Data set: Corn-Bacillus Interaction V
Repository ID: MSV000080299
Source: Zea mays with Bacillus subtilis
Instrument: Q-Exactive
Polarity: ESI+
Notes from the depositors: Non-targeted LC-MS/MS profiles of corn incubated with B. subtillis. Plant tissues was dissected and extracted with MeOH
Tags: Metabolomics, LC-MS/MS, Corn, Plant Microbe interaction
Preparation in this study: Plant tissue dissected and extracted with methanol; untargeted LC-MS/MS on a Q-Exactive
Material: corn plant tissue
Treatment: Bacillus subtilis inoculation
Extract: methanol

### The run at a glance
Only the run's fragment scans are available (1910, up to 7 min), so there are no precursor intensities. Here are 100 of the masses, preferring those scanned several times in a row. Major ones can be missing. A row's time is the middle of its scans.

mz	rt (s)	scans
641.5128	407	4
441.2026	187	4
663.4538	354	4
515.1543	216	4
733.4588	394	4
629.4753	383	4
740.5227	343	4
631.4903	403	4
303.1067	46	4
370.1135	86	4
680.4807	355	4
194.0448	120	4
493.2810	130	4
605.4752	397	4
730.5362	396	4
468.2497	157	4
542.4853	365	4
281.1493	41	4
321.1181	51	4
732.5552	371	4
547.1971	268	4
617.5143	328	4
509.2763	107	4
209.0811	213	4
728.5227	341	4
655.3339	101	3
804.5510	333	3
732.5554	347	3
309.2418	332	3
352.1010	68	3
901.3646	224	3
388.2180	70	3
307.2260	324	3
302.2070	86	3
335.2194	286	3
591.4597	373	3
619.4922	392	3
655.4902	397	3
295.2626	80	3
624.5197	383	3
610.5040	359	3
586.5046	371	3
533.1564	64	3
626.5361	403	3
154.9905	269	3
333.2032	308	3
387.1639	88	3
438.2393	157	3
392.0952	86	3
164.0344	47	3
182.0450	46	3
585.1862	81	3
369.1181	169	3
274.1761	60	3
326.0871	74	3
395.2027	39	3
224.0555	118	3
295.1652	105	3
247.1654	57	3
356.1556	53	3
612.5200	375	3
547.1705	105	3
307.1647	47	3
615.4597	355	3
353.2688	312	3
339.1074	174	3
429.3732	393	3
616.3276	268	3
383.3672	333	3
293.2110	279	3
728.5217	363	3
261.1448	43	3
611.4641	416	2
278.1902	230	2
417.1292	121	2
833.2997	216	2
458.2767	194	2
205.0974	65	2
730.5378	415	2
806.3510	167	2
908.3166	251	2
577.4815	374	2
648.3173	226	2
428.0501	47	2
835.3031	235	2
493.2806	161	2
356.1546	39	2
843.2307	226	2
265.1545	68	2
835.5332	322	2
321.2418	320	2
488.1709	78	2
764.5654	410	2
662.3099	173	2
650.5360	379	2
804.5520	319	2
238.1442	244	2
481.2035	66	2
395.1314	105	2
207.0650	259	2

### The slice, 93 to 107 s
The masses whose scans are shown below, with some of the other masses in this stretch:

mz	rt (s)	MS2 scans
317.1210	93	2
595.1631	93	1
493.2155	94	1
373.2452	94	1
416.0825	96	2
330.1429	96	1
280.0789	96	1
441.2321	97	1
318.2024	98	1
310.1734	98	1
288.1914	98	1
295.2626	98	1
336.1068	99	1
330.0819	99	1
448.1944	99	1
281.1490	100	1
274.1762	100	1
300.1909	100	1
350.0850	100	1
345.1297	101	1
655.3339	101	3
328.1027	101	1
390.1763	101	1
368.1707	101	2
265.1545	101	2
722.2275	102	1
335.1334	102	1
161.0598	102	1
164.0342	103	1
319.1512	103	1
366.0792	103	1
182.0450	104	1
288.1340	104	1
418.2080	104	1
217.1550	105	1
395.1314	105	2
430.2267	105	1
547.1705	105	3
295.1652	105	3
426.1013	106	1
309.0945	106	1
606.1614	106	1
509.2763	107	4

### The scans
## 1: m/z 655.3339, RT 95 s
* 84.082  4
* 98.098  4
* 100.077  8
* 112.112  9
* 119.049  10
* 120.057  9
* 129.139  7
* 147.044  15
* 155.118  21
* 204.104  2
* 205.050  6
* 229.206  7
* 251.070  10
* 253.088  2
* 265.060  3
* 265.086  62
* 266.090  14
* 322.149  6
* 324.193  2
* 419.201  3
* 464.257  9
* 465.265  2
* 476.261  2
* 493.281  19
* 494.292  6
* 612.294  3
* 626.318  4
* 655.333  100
Ion C34H47N4O9+, likely [M+H]+ of C34H46N4O9; structure open.
Fragment ions: 84.082 C5H10N+; 98.098 C6H12N+; 100.077 C5H10NO+; 112.112 C7H14N+; 119.049 C8H7O+; 120.057 C8H8O+•; 129.139 C7H17N2+; 147.044 C9H7O2+; 155.118 C8H15N2O+; 251.070 C16H11O3+; 265.060 C15H9N2O3+; 265.086 C17H13O3+; 322.149 C13H24NO8+; 419.201 C18H31N2O9+; 493.281 C28H37N4O4+ (C6H10O5 lost); 494.292 C30H40NO5+ (C4H7N3O4 lost); 612.294 C32H42N3O9+ (C2H5N lost); 655.333 C34H47N4O9+ (precursor)

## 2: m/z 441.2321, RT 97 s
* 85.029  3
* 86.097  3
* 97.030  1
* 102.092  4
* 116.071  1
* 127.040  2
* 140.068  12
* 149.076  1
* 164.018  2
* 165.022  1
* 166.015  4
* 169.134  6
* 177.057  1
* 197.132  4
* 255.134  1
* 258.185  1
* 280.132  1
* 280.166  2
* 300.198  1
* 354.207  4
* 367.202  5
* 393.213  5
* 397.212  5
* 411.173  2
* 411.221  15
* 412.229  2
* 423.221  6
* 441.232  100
Mass differences fit H2O to 423.221, CH2O to 411.221. Low-mass fragments fit 116.071 C5H10NO2+, 102.092 C5H12NO+, 86.097 C5H12N+, 85.029 C4H5O2+. Possible markers: 86.097 (leucine or isoleucine immonium). Formula candidates: C18H34N4NaO7+, score 0.16.

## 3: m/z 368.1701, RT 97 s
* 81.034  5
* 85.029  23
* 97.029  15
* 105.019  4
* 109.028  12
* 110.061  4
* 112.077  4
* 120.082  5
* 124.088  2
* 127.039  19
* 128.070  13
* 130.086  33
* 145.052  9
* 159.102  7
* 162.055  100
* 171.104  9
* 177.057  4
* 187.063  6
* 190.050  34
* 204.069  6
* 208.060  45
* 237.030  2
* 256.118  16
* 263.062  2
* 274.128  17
Tentative composition C18H26NO7+.
Fragment ions: 81.034 C5H5O+; 85.029 C4H5O2+; 97.029 C5H5O2+; 105.019 C3H5O4+; 109.028 C6H5O2+; 127.039 C6H7O3+; 128.070 C6H10NO2+; 130.086 C6H12NO2+; 159.102 C8H15O3+; 162.055 C9H8NO2+; 190.050 C10H8NO3+ (C8H18O4 lost); 208.060 C10H10NO4+ (C8H16O3 lost); 256.118 C12H18NO5+ (C6H8O2 lost); 274.128 C12H20NO6+ (C6H6O lost)

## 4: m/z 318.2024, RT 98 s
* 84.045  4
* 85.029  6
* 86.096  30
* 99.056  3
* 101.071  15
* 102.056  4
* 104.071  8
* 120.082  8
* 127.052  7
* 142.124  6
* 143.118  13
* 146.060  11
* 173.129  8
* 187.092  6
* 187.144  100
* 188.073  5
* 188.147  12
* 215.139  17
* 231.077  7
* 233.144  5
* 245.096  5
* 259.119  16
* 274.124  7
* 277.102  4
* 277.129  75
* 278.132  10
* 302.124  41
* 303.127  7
Ion C14H28N3O5+, likely [M+H]+ of C14H27N3O5; structure open. This scan alone may not settle the call.
Fragment ions: 85.029 C4H5O2+; 86.096 C5H12N+; 101.071 C4H9N2O+; 104.071 C4H10NO2+; 143.118 C7H15N2O+ (C7H13NO4 lost); 146.060 C9H8NO+; 173.129 C8H17N2O2+ (C6H11NO3 lost); 187.144 C9H19N2O2+ (C5H9NO3 lost); 215.139 C10H19N2O3+ (C4H9NO2 lost)

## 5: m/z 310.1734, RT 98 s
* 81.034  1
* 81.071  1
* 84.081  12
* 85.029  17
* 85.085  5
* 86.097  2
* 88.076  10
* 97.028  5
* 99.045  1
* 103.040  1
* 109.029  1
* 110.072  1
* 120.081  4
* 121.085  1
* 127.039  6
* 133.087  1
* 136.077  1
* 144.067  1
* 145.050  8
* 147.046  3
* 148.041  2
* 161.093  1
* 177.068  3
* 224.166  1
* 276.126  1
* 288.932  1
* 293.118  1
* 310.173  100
Low-mass fragments fit 109.029 C6H5O2+, 103.040 C4H7O3+, 88.076 C4H10NO+, 86.097 C5H12N+, 85.029 C4H5O2+, 84.081 C5H10N+. Possible markers: 84.081 (lysine or pipecolate immonium).

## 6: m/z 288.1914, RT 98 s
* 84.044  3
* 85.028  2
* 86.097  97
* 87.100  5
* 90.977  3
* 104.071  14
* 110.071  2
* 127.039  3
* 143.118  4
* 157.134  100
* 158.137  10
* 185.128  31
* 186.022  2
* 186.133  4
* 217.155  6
Ion C13H26N3O4+, likely [M+H]+ of C13H25N3O4; structure open.
Fragment ions: 86.097 C5H12N+; 104.071 C4H10NO2+ (C9H16N2O2 lost); 143.118 C7H15N2O+ (C6H11NO3 lost); 157.134 C8H17N2O+ (C5H9NO3 lost); 185.128 C9H17N2O2+ (C4H9NO2 lost); 217.155 C10H21N2O3+ (C3H5NO lost)

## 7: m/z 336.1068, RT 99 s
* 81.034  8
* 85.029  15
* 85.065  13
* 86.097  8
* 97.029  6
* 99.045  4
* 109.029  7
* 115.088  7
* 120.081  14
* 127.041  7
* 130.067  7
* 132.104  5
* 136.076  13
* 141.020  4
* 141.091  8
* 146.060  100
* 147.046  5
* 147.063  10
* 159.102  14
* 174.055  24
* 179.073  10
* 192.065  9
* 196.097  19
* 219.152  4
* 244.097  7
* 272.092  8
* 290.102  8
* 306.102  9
The ion is C16H18NO7+.
Fragment ions: 81.034 C5H5O+; 85.029 C4H5O2+; 85.065 C5H9O+; 86.097 C5H12N+; 97.029 C5H5O2+; 109.029 C6H5O2+; 120.081 C8H10N+; 136.076 C8H10NO+; 141.091 C8H13O2+ (C8H5NO5 lost); 146.060 C9H8NO+ (C7H10O6 lost); 174.055 C10H8NO2+ (C6H10O5 lost); 179.073 C13H9N+•; 192.065 C10H10NO3+ (C6H8O4 lost); 196.097 C10H14NO3+ (C6H4O4 lost); 244.097 C14H14NO3+ (C2H4O4 lost); 272.092 C15H14NO4+ (CH2O2 + H2O lost); 290.102 C15H16NO5+ (CH2O2 lost)

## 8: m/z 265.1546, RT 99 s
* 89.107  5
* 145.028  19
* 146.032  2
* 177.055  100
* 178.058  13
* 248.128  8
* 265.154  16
Level 2: Feruloylputrescine | C14H20N2O3 | [M+H]+ | COc1cc(C=CC(=O)NCCCCN)ccc1O Regioisomers cannot be ruled out by MS2.
Fragment ions: 89.107 C4H13N2+ (piece *NCCCCN); 145.028 C9H5O2+; 177.055 C10H9O3+ feruloyl acylium; 248.128 C14H18NO3+ (NH3 lost); 265.154 C14H21N2O3+ (precursor)

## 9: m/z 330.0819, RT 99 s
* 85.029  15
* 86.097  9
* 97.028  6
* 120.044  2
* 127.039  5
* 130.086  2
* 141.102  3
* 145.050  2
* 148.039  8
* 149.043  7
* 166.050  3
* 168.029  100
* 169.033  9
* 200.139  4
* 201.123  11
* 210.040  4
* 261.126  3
Ion C13H16NO9+, likely [M+H]+ of C13H15NO9; structure open.
Fragment ions: 85.029 C4H5O2+; 86.097 C5H12N+; 97.028 C5H5O2+; 127.039 C6H7O3+; 148.039 C8H6NO2+ (C5H10O7 lost); 168.029 C7H6NO4+ (C6H10O5 lost); 210.040 C9H8NO5+ (C4H8O4 lost)

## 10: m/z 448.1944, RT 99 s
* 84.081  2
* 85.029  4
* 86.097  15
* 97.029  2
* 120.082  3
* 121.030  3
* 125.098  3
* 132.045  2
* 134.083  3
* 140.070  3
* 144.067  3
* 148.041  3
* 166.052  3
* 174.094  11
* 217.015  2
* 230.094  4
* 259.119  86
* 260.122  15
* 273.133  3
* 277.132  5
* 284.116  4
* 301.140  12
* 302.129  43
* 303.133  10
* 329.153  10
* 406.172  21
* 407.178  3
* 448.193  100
Tentatively NC1=NC2NCC(CNc3ccc(C(=O)NC(CCC(=O)O)C(=O)O)cc3)NC2C(=O)N1 (C19H25N7O6, [M+H]+). This scan alone may not settle the call.
Structure candidates for C19H25N7O6 [M+H]+, most likely first: NC1=NC2NCC(CNc3ccc(C(=O)NC(CCC(=O)O)C(=O)O)cc3)NC2C(=O)N1 (53%); other (47%)
Fragment ions: 85.029 C4H5O2+; 86.097 C5H12N+; 302.129 C17H14N6+•; 406.172 C18H24N5O6+ (CH2N2 lost); 448.193 C19H26N7O6+ (precursor)

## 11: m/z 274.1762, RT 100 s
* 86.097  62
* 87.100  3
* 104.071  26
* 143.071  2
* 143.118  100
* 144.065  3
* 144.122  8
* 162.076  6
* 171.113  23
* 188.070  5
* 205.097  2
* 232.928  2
Ion C12H24N3O4+, likely [M+H]+ of C12H23N3O4; structure open.
Fragment ions: 86.097 C5H12N+ (C7H12N2O4 lost); 104.071 C4H10NO2+ (C8H14N2O2 lost); 143.118 C7H15N2O+ (C5H9NO3 lost); 162.076 C6H12NO4+ (C6H12N2 lost); 171.113 C8H15N2O2+ (C4H9NO2 lost)

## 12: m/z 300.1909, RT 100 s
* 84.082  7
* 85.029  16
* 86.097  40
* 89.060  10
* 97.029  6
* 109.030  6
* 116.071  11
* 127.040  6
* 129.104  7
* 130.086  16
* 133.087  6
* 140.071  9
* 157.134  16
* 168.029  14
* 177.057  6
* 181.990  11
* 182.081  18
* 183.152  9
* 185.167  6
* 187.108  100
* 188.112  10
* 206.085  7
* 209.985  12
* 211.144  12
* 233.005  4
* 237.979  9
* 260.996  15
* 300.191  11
Ion C14H26N3O4+, likely [M+H]+ of C14H25N3O4; structure open.
Structure candidates for C14H25N3O4 [M+H]+, most likely first: Leu-Ala-Pro, CC(C)CC(N)C(=O)NC(C)C(=O)N1CCCC1C(=O)O (21%); Ile-Pro-Ala, CCC(C)C(N)C(=O)N1CCCC1C(=O)NC(C)C(=O)O (14%); Ile-Ala-Pro, CCC(C)C(N)C(=O)NC(C)C(=O)N1CCCC1C(=O)O (8%); Leu-Pro-Ala, CC(C)CC(N)C(=O)N1CCCC1C(=O)NC(C)C(=O)O (8%); other (49%)
Fragment ions: 84.082 C5H10N+; 85.029 C4H5O2+; 86.097 C5H12N+; 97.029 C5H5O2+; 116.071 C5H10NO2+ (C9H16N2O2 lost); 130.086 C6H12NO2+ (C8H14N2O2 lost); 140.071 C7H10NO2+ (C7H16N2O2 lost); 157.134 C8H17N2O+ (C6H9NO3 lost); 182.081 C9H12NO3+ (C5H14N2O lost); 187.108 C8H15N2O3+ (C6H11NO lost); 211.144 C11H19N2O2+ (C3H7NO2 lost); 300.191 C14H26N3O4+ (precursor)

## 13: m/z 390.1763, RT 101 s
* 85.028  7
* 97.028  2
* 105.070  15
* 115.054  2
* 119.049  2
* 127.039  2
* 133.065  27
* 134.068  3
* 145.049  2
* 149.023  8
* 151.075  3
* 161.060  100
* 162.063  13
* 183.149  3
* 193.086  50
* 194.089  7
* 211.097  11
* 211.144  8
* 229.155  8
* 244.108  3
Syringin, C17H24O9, [M+NH4]+, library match (level 2). SMILES COc1cc(C=CCO)cc(OC)c1OC1OC(CO)C(O)C(O)C1O Stereochemistry is not determined.
Fragment ions: 85.028 C4H5O2+; 97.028 C5H5O2+; 105.070 C8H9+; 115.054 C9H7+; 119.049 C8H7O+; 127.039 C6H7O3+; 133.065 C9H9O+; 145.049 C6H9O4+; 151.075 C9H11O2+; 161.060 C10H9O2+; 193.086 C11H13O3+ (C6H15NO6 lost); 211.097 C11H15O4+ (C6H13NO5 lost)

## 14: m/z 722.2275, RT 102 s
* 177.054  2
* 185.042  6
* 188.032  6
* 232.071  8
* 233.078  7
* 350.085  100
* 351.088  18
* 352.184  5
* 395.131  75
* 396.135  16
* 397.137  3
Tentative composition C31H41NNaO17+.
Fragment ions: 185.042 C6H10NaO5+; 188.032 C8H7NNaO3+; 233.078 C11H14NaO4+

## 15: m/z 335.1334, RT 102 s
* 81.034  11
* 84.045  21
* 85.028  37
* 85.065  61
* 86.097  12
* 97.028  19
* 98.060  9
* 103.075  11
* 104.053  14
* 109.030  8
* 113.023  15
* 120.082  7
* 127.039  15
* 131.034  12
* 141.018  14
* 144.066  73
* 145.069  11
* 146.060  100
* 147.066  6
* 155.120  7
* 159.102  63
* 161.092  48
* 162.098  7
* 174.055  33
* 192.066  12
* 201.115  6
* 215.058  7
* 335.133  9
Mass differences fit C6H8O6 to 159.102. Low-mass fragments fit 144.066 C6H10NO3+, 113.023 C5H5O3+, 86.097 C5H12N+, 85.028 C4H5O2+, 84.045 C4H6NO+. Possible markers: 84.045 (glutamate or glutamine fragment).

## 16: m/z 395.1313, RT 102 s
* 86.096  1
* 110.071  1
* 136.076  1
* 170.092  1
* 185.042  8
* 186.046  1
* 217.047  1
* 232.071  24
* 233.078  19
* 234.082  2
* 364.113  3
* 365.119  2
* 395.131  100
Comes out with scan 13, and together they fit one molecule, C17H24O9, as [M+NH4]+ there and [M+Na]+ here. Putatively Syringin (C17H24O9, [M+Na]+): COc1cc(C=CCO)cc(OC)c1OC1OC(CO)C(O)C(O)C1O Stereochemistry is not determined.
Fragment ions: 185.042 C6H10NaO5+; 217.047 C10H10NaO4+ (C7H14O5 lost); 232.071 C11H13NaO4+•; 233.078 C11H14NaO4+ (C6H10O5 lost); 364.113 C16H21NaO8+•; 365.119 C16H22NaO8+ (CH2O lost); 395.131 C17H24NaO9+ (precursor)

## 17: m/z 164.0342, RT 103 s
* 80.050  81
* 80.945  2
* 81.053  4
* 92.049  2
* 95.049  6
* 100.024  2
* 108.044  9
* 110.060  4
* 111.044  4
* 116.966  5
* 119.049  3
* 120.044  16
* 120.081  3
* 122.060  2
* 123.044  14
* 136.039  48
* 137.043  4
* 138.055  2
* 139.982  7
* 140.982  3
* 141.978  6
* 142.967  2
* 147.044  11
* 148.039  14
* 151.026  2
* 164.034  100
Tentative composition C8H6NO3+. This scan alone may not settle the call.
Fragment ions: 80.050 C5H6N+ (C3O3 lost); 108.044 C6H6NO+ (C2O2 lost); 120.044 C7H6NO+ (CO2 lost); 136.039 C7H6NO2+ (CO lost); 164.034 C8H6NO3+ (precursor)

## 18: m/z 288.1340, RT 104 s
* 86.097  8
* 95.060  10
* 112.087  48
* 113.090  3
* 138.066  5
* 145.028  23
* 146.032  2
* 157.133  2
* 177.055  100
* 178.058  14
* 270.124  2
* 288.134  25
The ion is C15H18N3O3+.
Fragment ions: 86.097 C5H12N+; 95.060 C5H7N2+ (C10H11NO3 lost); 112.087 C5H10N3+ (C10H8O3 lost); 138.066 C6H8N3O+ (C9H10O2 lost); 145.028 C9H5O2+ (C6H13N3O lost); 177.055 C10H9O3+ (C5H9N3 lost); 288.134 C15H18N3O3+ (precursor)

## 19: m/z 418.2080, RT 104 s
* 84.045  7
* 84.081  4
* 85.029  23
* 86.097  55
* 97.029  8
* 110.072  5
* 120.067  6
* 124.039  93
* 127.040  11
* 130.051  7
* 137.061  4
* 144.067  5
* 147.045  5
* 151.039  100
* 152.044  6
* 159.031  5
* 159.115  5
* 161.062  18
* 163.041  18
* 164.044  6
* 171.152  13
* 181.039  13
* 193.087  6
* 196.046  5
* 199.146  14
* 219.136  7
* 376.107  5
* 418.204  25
Low-mass fragments fit 120.067 C4H10NO3+, 86.097 C5H12N+, 85.029 C4H5O2+, 84.045 C4H6NO+. Possible markers: 86.097 (leucine or isoleucine immonium).

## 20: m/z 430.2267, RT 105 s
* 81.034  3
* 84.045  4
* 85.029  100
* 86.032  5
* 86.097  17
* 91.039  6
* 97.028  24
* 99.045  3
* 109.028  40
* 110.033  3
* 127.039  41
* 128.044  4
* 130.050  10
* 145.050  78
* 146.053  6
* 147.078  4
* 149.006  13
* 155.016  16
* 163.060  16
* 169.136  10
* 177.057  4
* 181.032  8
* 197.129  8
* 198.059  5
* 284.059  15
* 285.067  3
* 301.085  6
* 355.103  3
Ion C17H36NO11+, likely [M+NH4]+ of C17H32O11; structure open.
Structure candidates for C17H32O11 [M+NH4]+, most likely first: CCCCCOC1OC(CO)C(OC2OC(CO)C(O)C(O)C2O)C(O)C1O (6%); CCCC(C)OC1OC(COC2OC(CO)C(O)C(O)C2O)C(O)C(O)C1O (4%); Isopentyl gentiobioside, CC(C)CCOC1OC(COC2OC(CO)C(O)C(O)C2O)C(O)C(O)C1O (3%); other (87%)
Fragment ions: 85.029 C4H5O2+; 91.039 C3H7O3+; 97.028 C5H5O2+; 109.028 C6H5O2+; 127.039 C6H7O3+; 145.050 C6H9O4+; 163.060 C6H11O5+

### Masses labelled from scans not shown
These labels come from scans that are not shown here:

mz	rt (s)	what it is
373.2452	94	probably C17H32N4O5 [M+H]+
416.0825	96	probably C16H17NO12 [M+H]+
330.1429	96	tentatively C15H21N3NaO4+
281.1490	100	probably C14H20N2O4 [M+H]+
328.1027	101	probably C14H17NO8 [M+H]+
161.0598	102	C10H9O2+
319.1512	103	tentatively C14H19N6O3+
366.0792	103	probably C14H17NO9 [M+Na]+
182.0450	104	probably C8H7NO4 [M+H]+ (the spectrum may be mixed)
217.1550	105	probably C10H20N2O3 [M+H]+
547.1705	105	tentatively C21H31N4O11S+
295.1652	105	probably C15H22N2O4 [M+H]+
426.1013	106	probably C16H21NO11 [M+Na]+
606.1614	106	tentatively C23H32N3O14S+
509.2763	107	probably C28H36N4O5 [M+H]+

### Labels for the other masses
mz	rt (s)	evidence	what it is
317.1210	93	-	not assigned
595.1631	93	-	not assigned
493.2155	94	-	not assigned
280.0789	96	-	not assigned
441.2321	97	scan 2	not assigned
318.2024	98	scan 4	probably C14H27N3O5 [M+H]+
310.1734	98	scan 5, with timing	probably [M+Na]+ of the molecule that gives 288.1914 (C13H25N3O4)
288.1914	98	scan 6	probably C13H25N3O4 [M+H]+
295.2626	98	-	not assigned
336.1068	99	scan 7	C16H18NO7+
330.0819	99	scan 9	probably C13H15NO9 [M+H]+
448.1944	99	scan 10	tentatively NC1=NC2NCC(CNc3ccc(C(=O)NC(CCC(=O)O)C(=O)O)cc3)NC2C(=O)N1, C19H25N7O6 [M+H]+
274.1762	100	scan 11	probably C12H23N3O4 [M+H]+
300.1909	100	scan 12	probably C14H25N3O4 [M+H]+
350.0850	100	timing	probably [M+Na]+ of the molecule that gives 328.1027 (C14H17NO8)
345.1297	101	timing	probably [M+NH4]+ of the molecule that gives 328.1027 (C14H17NO8)
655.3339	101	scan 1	probably C34H46N4O9 [M+H]+
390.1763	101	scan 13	putatively Syringin or an isomer, C17H24O9 [M+NH4]+
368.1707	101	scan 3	tentatively C18H26NO7+
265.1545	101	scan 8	putatively Feruloylputrescine, C14H20N2O3 [M+H]+
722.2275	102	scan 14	tentatively C31H41NNaO17+
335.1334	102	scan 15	not assigned
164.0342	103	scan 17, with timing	probably [M+H-H2O]+ of the molecule that gives 182.0450 (C8H7NO4)
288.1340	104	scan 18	C15H18N3O3+
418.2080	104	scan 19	not assigned
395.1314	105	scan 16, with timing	probably [M+Na]+ of the molecule that gives 390.1763 (putatively Syringin or an isomer)
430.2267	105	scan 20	probably C17H32O11 [M+NH4]+
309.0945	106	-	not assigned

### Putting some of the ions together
- At 98 s, 2 masses probably come from one molecule, C13H25N3O4: 288.1914 [M+H]+ and 310.1734 [M+Na]+.
- At 101 s, 3 masses probably come from one molecule, C14H17NO8: 328.1027 [M+H]+, 350.0850 [M+Na]+ and 345.1297 [M+NH4]+.
- At 101 s, 2 masses probably come from one molecule, putatively Syringin or an isomer (C17H24O9): 390.1763 [M+NH4]+ and 395.1314 [M+Na]+.
- At 104 s, 2 masses probably come from one molecule, C8H7NO4: 182.0450 [M+H]+ and 164.0342 [M+H-H2O]+.